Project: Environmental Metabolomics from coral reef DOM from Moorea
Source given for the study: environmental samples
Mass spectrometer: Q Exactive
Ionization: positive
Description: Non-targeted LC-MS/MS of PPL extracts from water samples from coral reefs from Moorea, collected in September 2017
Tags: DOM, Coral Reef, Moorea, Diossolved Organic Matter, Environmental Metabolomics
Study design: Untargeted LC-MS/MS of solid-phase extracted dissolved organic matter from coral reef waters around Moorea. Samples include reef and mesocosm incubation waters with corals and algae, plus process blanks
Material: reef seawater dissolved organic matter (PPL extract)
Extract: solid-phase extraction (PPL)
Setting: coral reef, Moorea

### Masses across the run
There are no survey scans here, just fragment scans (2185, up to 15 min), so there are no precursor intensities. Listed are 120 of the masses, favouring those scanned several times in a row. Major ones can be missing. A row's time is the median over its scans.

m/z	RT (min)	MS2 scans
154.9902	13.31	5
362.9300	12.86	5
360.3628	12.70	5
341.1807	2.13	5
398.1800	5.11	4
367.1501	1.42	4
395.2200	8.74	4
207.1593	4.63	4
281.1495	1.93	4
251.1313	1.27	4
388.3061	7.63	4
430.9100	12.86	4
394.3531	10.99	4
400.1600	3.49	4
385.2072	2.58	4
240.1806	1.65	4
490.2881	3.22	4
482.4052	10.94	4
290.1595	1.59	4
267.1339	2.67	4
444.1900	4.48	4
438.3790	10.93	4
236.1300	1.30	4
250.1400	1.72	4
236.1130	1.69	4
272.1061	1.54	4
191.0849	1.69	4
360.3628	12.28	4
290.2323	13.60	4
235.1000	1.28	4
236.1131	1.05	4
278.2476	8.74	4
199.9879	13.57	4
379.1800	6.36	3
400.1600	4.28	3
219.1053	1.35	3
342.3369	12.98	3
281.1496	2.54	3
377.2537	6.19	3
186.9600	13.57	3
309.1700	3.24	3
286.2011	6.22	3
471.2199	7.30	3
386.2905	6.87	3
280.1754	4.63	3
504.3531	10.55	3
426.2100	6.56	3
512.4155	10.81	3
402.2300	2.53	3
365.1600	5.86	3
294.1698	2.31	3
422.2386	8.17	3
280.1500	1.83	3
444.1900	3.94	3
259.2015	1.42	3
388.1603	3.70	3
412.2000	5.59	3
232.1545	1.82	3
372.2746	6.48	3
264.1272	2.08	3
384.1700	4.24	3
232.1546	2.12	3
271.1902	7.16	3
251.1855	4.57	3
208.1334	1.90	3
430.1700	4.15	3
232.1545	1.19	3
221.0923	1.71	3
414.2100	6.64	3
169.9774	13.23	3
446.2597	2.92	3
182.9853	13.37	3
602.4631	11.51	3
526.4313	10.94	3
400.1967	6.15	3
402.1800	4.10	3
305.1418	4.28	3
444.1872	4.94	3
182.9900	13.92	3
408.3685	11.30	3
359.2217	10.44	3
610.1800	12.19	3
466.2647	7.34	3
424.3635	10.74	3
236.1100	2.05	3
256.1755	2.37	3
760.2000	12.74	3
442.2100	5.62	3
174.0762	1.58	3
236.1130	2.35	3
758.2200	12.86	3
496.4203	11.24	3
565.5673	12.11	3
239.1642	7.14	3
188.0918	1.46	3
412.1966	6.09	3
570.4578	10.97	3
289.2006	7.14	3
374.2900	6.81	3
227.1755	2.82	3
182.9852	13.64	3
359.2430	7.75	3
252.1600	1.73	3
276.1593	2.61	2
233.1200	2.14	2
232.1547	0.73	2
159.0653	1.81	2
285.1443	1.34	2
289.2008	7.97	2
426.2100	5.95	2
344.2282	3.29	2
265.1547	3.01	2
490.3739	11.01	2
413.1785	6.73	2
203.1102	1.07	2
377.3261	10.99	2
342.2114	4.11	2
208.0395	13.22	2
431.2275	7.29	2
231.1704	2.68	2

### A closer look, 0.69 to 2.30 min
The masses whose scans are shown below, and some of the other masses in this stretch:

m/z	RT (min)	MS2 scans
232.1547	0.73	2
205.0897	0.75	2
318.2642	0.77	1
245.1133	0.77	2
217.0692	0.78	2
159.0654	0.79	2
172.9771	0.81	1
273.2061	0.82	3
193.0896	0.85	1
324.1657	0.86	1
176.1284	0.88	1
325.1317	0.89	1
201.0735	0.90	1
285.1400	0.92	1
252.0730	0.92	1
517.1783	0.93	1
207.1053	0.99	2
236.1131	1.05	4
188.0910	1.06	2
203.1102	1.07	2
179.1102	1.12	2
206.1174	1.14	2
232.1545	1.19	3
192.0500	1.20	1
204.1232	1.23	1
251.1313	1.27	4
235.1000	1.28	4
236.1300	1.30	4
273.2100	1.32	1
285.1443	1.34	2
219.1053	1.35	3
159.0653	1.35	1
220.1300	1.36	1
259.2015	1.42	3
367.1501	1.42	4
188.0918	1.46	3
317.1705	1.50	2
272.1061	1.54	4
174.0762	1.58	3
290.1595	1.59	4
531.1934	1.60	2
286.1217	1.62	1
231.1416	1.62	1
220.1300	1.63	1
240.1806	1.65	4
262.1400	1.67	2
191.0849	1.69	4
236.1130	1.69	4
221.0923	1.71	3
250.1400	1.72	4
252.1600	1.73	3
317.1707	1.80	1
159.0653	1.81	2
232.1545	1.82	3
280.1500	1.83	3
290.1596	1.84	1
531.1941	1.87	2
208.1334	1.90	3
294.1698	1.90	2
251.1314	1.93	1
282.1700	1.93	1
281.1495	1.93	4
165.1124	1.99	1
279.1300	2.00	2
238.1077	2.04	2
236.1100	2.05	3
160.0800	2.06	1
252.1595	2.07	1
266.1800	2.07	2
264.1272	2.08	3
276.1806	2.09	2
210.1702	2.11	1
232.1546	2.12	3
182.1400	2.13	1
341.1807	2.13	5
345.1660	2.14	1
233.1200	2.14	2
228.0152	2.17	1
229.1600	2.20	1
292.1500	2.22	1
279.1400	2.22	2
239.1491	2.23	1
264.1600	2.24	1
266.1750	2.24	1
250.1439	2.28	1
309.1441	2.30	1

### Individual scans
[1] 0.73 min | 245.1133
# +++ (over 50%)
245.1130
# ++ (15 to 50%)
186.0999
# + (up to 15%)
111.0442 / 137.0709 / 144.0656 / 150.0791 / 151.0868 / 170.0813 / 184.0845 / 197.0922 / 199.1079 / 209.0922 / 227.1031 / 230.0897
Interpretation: [M+H]+ of C10H16N2O5, probably Palythine, COC1=C(NCC(=O)O)CC(O)(CO)CC1=N.
Ranked candidates for C10H16N2O5 [M+H]+:
- Palythine, COC1=C(NCC(=O)O)CC(O)(CO)CC1=N, p=0.79
- none of these, p=0.21
Peaks:
- 137.0709: C7H9N2O+
- 144.0656: C6H10NO3+
- 151.0868: C8H11N2O+ (C2H6O4 lost)
- 197.0922: C9H13N2O3+ (CH4O2 lost)
- 199.1079: C9H15N2O3+ (CH2O2 lost)
- 209.0922: C10H13N2O3+ (2 H2O lost)
- 227.1031: C10H15N2O4+ (H2O lost)
- 230.0897: C9H14N2O5+•
- 245.1130: C10H17N2O5+ precursor

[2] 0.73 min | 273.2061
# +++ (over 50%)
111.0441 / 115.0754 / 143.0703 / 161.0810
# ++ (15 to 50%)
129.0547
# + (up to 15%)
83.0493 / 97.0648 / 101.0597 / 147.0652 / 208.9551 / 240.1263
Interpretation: Ion C15H29O4+, likely [M+H]+ of C15H28O4; structure open. Class: Fatty Acyls.
Peaks:
- 83.0493: C5H7O+
- 97.0648: C6H9O+
- 101.0597: C5H9O2+
- 111.0441: C6H7O2+
- 115.0754: C6H11O2+
- 129.0547: C6H9O3+
- 143.0703: C7H11O3+
- 147.0652: C6H11O4+
- 161.0810: C7H13O4+

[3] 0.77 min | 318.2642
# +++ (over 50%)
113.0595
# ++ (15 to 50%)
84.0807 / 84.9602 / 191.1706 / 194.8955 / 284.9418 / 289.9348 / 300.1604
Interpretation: Best ion formula, uncertain: C17H36NO4+.

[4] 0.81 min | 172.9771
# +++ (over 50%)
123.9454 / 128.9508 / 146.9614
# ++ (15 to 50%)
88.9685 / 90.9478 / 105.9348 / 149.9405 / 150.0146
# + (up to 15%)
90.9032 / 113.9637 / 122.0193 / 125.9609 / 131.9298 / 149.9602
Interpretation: Reads as inorganic or metal-containing ion.

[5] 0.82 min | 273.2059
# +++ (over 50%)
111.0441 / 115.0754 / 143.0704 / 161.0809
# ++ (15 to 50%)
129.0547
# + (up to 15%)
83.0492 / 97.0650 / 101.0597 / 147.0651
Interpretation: Ion C15H29O4+, likely [M+H]+ of C15H28O4; structure open.
Peaks:
- 83.0492: C5H7O+
- 97.0650: C6H9O+
- 101.0597: C5H9O2+
- 111.0441: C6H7O2+
- 115.0754: C6H11O2+
- 129.0547: C6H9O3+
- 143.0704: C7H11O3+
- 147.0651: C6H11O4+
- 161.0809: C7H13O4+

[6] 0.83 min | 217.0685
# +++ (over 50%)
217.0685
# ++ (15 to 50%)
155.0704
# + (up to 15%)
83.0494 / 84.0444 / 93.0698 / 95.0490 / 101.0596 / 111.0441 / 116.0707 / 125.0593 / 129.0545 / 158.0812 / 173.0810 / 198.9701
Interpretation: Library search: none. No formula scored well. Low-mass fragments fit 101.0596 C5H9O2+, 95.0490 C6H7O+, 93.0698 C7H9+, 84.0444 C4H6NO+. Commonly read as 84.0444 (glutamate or glutamine fragment), though other structures fit.

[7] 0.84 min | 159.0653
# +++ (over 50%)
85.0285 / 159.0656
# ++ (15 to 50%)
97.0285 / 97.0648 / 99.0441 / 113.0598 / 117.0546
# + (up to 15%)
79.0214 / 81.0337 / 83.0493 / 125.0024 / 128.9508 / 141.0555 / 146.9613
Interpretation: The ion is C7H11O4+.
Peaks:
- 81.0337: C5H5O+ (C2H6O3 lost)
- 83.0493: C5H7O+ (C2H4O3 lost)
- 85.0285: C4H5O2+ (C3H6O2 lost)
- 97.0285: C5H5O2+ (C2H6O2 lost)
- 97.0648: C6H9O+ (CH2O3 lost)
- 99.0441: C5H7O2+ (C2H4O2 lost)
- 113.0598: C6H9O2+ (CH2O2 lost)
- 117.0546: C5H9O3+ (C2H2O lost)
- 141.0555: C7H9O3+ (H2O lost)
- 159.0656: C7H11O4+ precursor

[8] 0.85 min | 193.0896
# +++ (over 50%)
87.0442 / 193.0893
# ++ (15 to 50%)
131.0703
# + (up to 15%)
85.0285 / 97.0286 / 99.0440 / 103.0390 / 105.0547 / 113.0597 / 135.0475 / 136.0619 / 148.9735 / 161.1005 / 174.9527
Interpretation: Best ion formula, uncertain: C8H17O3S+. A better scan would help confirm this.
Ranked candidates for C8H17O3S [M]+:
- COC(=O)C(O)CCC[S+](C)C (in silico), p=0.10
- none of these, p=0.90
Peaks:
- 87.0442: C4H7O2+
- 99.0440: C5H7O2+
- 105.0547: C4H9O3+ (C4H8S lost)
- 113.0597: C6H9O2+
- 131.0703: C6H11O3+ (C2H6S lost)
- 135.0475: C5H11O2S+ (C3H6O lost)
- 193.0893: C8H17O3S+ precursor

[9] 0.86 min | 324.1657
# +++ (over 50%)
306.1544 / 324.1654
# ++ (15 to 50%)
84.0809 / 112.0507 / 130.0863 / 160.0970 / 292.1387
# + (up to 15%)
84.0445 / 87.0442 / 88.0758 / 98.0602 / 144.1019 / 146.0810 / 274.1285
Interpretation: Ion C13H26NO8+, likely [M+H]+ of C13H25NO8; structure open. A better scan would help confirm this.
Peaks:
- 84.0445: C4H6NO+
- 84.0809: C5H10N+
- 87.0442: C4H7O2+
- 88.0758: C4H10NO+
- 98.0602: C5H8NO+
- 130.0863: C6H12NO2+
- 144.1019: C7H14NO2+
- 146.0810: C6H12NO3+
- 160.0970: C7H14NO3+
- 274.1285: C12H20NO6+
- 292.1387: C12H22NO7+ (CH4O lost)
- 306.1544: C13H24NO7+ (H2O lost)
- 324.1654: C13H26NO8+ precursor

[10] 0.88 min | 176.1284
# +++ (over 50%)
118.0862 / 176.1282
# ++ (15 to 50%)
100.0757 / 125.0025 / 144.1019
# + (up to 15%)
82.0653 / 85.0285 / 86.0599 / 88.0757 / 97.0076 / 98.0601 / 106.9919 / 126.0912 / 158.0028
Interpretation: Ion C8H18NO3+, likely [M+H]+ of C8H17NO3; structure open.
Peaks:
- 85.0285: C4H5O2+
- 100.0757: C5H10NO+ (C3H8O2 lost)
- 118.0862: C5H12NO2+ (C3H6O lost)
- 144.1019: C7H14NO2+ (CH4O lost)
- 176.1282: C8H18NO3+ precursor

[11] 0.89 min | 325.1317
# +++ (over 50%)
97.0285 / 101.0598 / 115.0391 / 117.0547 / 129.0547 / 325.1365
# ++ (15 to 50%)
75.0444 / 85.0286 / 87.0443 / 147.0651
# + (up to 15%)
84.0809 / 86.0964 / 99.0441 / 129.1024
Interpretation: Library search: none. Ranked ion formulas (unconfirmed): C15H22N2O4P+ 0.29. Low-mass fragments fit 129.1024 C6H13N2O+, 129.0547 C6H9O3+, 117.0547 C5H9O3+, 115.0391 C5H7O3+, 101.0598 C5H9O2+, 99.0441 C5H7O2+, 97.0285 C5H5O2+, 87.0443 C4H7O2+, 86.0964 C5H12N+, 85.0286 C4H5O2+, 84.0809 C5H10N+, 75.0444 C3H7O2+.

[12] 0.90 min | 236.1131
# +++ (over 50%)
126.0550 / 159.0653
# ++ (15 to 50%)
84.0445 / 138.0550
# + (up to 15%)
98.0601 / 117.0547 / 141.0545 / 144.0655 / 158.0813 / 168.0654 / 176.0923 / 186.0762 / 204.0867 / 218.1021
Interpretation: Ion C9H18NO6+, likely [M+H]+ of C9H17NO6; structure open.
Peaks:
- 84.0445: C4H6NO+
- 98.0601: C5H8NO+
- 117.0547: C5H9O3+
- 126.0550: C6H8NO2+
- 138.0550: C7H8NO2+
- 141.0545: C7H9O3+
- 144.0655: C6H10NO3+ (C3H8O3 lost)
- 158.0813: C7H12NO3+ (C2H6O3 lost)
- 159.0653: C7H11O4+ (C2H7NO2 lost)
- 168.0654: C8H10NO3+
- 186.0762: C8H12NO4+
- 204.0867: C8H14NO5+ (CH4O lost)
- 218.1021: C9H16NO5+ (H2O lost)

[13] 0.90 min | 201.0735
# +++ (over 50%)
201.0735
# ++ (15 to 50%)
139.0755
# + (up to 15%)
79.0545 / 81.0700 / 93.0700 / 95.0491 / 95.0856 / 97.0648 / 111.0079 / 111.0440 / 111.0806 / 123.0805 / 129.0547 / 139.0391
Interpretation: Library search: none. No formula scored well. Low-mass fragments fit 129.0547 C6H9O3+.

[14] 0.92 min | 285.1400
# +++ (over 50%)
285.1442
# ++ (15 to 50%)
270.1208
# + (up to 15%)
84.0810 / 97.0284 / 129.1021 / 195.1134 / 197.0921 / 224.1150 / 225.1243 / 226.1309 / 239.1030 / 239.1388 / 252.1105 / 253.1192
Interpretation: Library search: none. No formula scored well. Low-mass fragments fit 129.1021 C6H13N2O+, 84.0810 C5H10N+. Commonly read as 84.0810 (lysine or pipecolate immonium), though other structures fit.

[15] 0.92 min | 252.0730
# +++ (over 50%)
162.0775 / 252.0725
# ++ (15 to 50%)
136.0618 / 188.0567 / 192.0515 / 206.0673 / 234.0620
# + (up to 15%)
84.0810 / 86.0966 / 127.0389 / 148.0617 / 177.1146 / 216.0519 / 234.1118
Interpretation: [M+H]+ of C9H9N5O4, probably 2-(9H-purin-6-ylamino)butanedioic acid, O=C(O)CC(Nc1ncnc2[nH]cnc12)C(=O)O.
Ranked candidates for C9H9N5O4 [M+H]+:
- 2-(9H-purin-6-ylamino)butanedioic acid, O=C(O)CC(Nc1ncnc2[nH]cnc12)C(=O)O, p=0.70
- none of these, p=0.30
Peaks:
- 127.0389: C6H7O3+
- 136.0618: C5H6N5+ protonated adenine
- 148.0617: C6H6N5+
- 162.0775: C7H8N5+ (C2H2O4 lost)
- 188.0567: C8H6N5O+ (CH2O2 + H2O lost)
- 192.0515: C7H6N5O2+ (piece *C(Nc1ncnc2[nH]cnc12)C(=O)O)
- 206.0673: C8H8N5O2+ (CH2O2 lost)
- 234.0620: C9H8N5O3+ (H2O lost)
- 252.0725: C9H10N5O4+ precursor

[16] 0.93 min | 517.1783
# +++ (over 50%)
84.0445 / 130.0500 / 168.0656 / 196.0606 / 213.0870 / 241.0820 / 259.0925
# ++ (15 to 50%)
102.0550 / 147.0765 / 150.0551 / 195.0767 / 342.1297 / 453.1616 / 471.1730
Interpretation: Best ion formula, uncertain: C20H29N4O12+.
Peaks:
- 84.0445: C4H6NO+
- 102.0550: C4H8NO2+
- 130.0500: C5H8NO3+
- 147.0765: C5H11N2O3+
- 150.0551: C8H8NO2+
- 168.0656: C8H10NO3+
- 195.0767: C9H11N2O3+
- 196.0606: C9H10NO4+
- 213.0870: C9H13N2O4+
- 241.0820: C10H13N2O5+
- 259.0925: C10H15N2O6+
- 342.1297: C14H20N3O7+
- 453.1616: C19H25N4O9+ (CH2O2 + H2O lost)
- 471.1730: C19H27N4O10+ (CH2O2 lost)

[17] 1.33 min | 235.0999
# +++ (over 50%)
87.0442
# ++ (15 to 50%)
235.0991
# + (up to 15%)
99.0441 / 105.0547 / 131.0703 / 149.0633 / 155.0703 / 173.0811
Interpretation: Ion C10H19O4S+, likely [M]+ of C10H19O4S; structure open.
Ranked candidates for C10H19O4S [M]+:
- C[S+](C)CCCC(=O)OCCCC(=O)O (in silico), p=0.15
- none of these, p=0.85
Peaks:
- 87.0442: C4H7O2+
- 105.0547: C4H9O3+
- 131.0703: C6H11O3+
- 155.0703: C8H11O3+
- 173.0811: C8H13O4+ (C2H6S lost)
- 235.0991: C10H19O4S+ precursor

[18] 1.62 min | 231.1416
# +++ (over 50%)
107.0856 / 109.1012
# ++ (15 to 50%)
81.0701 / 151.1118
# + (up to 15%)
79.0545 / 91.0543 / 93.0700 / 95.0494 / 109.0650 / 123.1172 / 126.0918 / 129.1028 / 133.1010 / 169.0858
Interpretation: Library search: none. Ranked ion formulas (unconfirmed): C12H23O2S+ 0.87. Assuming C12H23O2S+: assigned product ions: 151.1118 C10H15O+, 133.1010 C10H13+, 123.1172 C9H15+, 109.1012 C8H13+, 109.0650 C7H9O+, 107.0856 C8H11+, 95.0494 C6H7O+, 93.0700 C7H9+, 91.0543 C7H7+, 81.0701 C6H9+, 79.0545 C6H7+.

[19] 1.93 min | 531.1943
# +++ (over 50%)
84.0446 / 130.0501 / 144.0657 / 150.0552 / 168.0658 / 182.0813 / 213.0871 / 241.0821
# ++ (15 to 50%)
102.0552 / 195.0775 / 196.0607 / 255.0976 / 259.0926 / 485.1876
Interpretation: Ion C21H31N4O12+, likely [M+H]+ of C21H30N4O12; structure open. Class: Carboxylic acids and derivatives.
Peaks:
- 84.0446: C4H6NO+
- 102.0552: C4H8NO2+
- 130.0501: C5H8NO3+
- 144.0657: C6H10NO3+
- 150.0552: C8H8NO2+
- 168.0658: C8H10NO3+
- 182.0813: C9H12NO3+
- 195.0775: C9H11N2O3+
- 196.0607: C9H10NO4+
- 213.0871: C9H13N2O4+
- 241.0821: C10H13N2O5+
- 255.0976: C11H15N2O5+
- 259.0926: C10H15N2O6+
- 485.1876: C20H29N4O10+ (CH2O2 lost)

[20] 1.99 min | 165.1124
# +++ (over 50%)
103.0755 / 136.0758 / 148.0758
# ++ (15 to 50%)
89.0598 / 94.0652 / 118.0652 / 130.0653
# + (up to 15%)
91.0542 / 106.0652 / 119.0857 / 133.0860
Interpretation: The ion is C7H17O4+. Much of the strong signal is not assigned to this ion.

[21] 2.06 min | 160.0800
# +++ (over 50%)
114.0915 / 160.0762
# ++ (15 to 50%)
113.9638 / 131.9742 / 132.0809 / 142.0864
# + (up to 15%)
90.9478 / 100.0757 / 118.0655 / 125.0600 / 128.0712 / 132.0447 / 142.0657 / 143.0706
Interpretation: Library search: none. No formula scored well. Low-mass fragments fit 114.0915 C6H12NO+, 100.0757 C5H10NO+.

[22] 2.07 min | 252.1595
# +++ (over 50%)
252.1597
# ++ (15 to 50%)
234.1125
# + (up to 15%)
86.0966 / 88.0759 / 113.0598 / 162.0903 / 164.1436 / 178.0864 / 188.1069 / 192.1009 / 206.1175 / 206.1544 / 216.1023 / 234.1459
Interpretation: Best ion formula, uncertain: C14H22NO3+.

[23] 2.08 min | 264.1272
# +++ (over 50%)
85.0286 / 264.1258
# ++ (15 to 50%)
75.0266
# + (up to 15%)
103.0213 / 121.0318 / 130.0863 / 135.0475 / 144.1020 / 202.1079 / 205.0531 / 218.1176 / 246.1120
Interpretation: The ion is C11H22NO4S+. Class: Fatty Acyls.
Peaks:
- 75.0266: C3H7S+
- 85.0286: C4H5O2+
- 103.0213: C4H7OS+
- 121.0318: C4H9O2S+
- 144.1020: C7H14NO2+
- 205.0531: C8H13O4S+ (C3H9N lost)
- 264.1258: C11H22NO4S+ precursor

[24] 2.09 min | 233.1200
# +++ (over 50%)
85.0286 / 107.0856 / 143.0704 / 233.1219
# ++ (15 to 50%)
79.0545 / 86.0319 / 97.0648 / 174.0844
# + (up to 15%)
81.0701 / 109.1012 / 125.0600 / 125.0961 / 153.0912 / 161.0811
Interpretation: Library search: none. Ranked ion formulas (unconfirmed): C11H21O3S+ 0.28. Low-mass fragments fit 143.0704 C7H11O3+, 125.0961 C8H13O+, 109.1012 C8H13+, 97.0648 C6H9O+, 85.0286 C4H5O2+, 81.0701 C6H9+.

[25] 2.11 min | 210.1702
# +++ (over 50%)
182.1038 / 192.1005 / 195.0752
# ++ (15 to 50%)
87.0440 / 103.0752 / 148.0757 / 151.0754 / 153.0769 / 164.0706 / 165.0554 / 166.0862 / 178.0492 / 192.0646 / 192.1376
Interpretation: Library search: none. No formula scored well.

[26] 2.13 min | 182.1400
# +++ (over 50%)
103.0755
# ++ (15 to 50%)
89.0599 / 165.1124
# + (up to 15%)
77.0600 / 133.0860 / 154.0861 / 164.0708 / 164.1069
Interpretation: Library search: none. No formula scored well. Precursor loses NH3 to 165.1124. Low-mass fragments fit 165.1124 C7H17O4+.

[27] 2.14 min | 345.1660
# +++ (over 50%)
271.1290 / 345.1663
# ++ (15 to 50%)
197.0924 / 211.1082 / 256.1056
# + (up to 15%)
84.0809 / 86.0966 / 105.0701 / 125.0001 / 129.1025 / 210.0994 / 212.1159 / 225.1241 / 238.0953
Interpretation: Ion C15H25N2O7+, likely [M+H]+ of C15H24N2O7; structure open. Class: Carboxylic acids and derivatives.
Peaks:
- 84.0809: C5H10N+
- 86.0966: C5H12N+
- 105.0701: C8H9+
- 129.1025: C6H13N2O+
- 197.0924: C9H13N2O3+
- 211.1082: C10H15N2O3+
- 212.1159: C10H16N2O3+•
- 225.1241: C11H17N2O3+
- 256.1056: C11H16N2O5+•
- 271.1290: C12H19N2O5+ (C3H6O2 lost)
- 345.1663: C15H25N2O7+ precursor

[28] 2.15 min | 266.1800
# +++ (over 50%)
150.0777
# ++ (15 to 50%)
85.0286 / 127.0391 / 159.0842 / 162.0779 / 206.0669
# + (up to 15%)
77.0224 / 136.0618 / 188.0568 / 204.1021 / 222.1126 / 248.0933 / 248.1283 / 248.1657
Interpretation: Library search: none. No formula scored well.

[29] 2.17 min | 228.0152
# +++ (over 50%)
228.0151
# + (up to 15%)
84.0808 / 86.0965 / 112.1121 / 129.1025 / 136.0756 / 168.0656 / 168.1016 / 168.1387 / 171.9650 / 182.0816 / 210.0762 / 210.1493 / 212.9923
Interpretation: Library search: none. No formula scored well.

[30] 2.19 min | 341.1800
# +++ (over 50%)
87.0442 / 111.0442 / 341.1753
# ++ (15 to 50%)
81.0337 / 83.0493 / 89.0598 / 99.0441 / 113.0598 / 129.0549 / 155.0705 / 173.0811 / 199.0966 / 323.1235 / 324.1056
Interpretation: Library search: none. No formula scored well. Low-mass fragments fit 173.0811 C8H13O4+, 155.0705 C8H11O3+, 129.0549 C6H9O3+, 113.0598 C6H9O2+, 111.0442 C6H7O2+, 99.0441 C5H7O2+, 89.0598 C4H9O2+, 87.0442 C4H7O2+, 83.0493 C5H7O+, 81.0337 C5H5O+. Commonly read as 89.0598 (polyethylene glycol unit), though other structures fit.

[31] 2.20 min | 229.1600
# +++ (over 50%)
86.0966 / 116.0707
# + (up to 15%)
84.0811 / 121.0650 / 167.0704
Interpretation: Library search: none. No formula scored well.

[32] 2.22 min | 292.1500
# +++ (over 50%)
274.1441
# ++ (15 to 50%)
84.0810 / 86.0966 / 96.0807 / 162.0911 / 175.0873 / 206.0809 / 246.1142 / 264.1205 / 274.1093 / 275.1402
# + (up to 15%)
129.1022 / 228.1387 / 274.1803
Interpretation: Reads as calcium adduct ion (CaC11H28N2O2S+).

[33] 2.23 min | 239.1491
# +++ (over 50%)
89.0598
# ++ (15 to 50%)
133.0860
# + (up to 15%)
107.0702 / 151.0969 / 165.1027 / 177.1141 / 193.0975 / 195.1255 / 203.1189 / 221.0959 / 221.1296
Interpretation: [M+H]+ of C10H22O6, probably pentaethylene glycol, OCCOCCOCCOCCOCCO.
Ranked candidates for C10H22O6 [M+H]+:
- pentaethylene glycol, OCCOCCOCCOCCOCCO, p=0.83
- none of these, p=0.17
Peaks:
- 89.0598: C4H9O2+ (piece *CCOCCO)
- 133.0860: C6H13O3+ (piece *CCOCCOCCO)

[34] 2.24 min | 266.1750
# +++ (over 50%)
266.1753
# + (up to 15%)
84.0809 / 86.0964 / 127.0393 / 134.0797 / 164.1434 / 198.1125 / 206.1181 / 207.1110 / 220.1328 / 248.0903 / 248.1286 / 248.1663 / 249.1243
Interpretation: Best ion formula, uncertain: C15H24NO3+. A better scan would help confirm this.

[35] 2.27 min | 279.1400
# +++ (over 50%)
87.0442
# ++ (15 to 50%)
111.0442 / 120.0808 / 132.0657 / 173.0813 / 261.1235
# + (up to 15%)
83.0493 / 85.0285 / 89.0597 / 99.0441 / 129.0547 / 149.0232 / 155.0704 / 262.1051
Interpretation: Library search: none. No formula scored well. Low-mass fragments fit 111.0442 C6H7O2+, 99.0441 C5H7O2+, 89.0597 C4H9O2+, 87.0442 C4H7O2+, 85.0285 C4H5O2+, 83.0493 C5H7O+.

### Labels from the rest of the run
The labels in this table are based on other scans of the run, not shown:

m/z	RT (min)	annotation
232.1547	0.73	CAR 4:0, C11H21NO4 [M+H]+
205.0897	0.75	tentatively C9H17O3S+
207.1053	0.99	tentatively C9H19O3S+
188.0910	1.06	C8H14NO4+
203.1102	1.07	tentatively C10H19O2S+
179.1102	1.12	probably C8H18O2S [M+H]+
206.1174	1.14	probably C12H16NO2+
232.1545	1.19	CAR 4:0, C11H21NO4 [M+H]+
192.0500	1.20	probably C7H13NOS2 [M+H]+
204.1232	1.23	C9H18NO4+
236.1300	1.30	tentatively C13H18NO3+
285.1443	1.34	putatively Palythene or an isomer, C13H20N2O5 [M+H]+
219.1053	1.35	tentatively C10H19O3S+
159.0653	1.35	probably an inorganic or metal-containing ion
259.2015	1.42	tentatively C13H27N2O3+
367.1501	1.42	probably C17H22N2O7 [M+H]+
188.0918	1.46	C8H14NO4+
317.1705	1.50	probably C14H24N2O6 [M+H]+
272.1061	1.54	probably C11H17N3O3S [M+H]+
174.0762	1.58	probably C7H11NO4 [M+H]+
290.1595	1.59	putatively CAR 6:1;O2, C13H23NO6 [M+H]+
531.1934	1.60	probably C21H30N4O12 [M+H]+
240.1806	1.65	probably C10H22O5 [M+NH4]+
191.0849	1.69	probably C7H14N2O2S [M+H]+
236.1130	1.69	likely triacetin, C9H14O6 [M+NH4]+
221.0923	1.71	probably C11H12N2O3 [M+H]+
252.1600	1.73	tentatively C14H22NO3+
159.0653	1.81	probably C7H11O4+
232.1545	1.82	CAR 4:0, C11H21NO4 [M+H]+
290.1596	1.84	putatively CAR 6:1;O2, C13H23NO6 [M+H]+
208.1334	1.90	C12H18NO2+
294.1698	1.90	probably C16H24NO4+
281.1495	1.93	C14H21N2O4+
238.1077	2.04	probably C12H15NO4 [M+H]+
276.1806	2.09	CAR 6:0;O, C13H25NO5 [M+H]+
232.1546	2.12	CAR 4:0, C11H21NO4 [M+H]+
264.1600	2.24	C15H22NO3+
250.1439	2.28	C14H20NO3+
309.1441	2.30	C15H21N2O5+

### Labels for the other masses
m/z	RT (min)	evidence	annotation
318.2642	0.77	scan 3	tentatively C17H36NO4+
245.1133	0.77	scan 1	likely Palythine, C10H16N2O5 [M+H]+
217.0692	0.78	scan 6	unassigned
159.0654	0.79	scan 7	C7H11O4+
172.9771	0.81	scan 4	probably an inorganic or metal-containing ion
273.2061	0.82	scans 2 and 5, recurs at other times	probably C15H28O4 [M+H]+ (perhaps background, or a peak's tail)
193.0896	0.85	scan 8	tentatively C8H17O3S+
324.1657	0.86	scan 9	probably C13H25NO8 [M+H]+
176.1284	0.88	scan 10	probably C8H17NO3 [M+H]+
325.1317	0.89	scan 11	unassigned
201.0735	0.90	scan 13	unassigned
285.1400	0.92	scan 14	unassigned
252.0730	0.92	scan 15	likely 2-(9H-purin-6-ylamino)butanedioic acid, C9H9N5O4 [M+H]+
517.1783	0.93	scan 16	tentatively C20H29N4O12+
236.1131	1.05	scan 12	probably C9H17NO6 [M+H]+
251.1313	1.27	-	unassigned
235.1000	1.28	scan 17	probably C10H19O4S [M]+
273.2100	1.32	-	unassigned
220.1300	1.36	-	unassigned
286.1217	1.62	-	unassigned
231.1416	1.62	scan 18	unassigned
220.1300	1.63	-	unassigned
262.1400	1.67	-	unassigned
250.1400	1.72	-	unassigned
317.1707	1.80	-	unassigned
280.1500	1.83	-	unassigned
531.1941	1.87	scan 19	probably C21H30N4O12 [M+H]+
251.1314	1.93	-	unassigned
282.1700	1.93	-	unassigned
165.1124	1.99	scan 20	probably C7H17O4+ (the spectrum may be mixed)
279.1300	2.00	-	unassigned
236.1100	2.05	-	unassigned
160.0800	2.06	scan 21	unassigned
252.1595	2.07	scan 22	tentatively C14H22NO3+
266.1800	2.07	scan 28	unassigned
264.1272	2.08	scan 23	C11H22NO4S+
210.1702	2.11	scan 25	unassigned
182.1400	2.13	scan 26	unassigned
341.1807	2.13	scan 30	unassigned
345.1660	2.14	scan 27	probably C15H24N2O7 [M+H]+
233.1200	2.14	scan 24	unassigned
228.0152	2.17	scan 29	unassigned
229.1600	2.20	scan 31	unassigned
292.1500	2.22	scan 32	probably a calcium adduct ion
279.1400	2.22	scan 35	unassigned
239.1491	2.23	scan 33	likely pentaethylene glycol, C10H22O6 [M+H]+, usually a lab contaminant
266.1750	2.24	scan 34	tentatively C15H24NO3+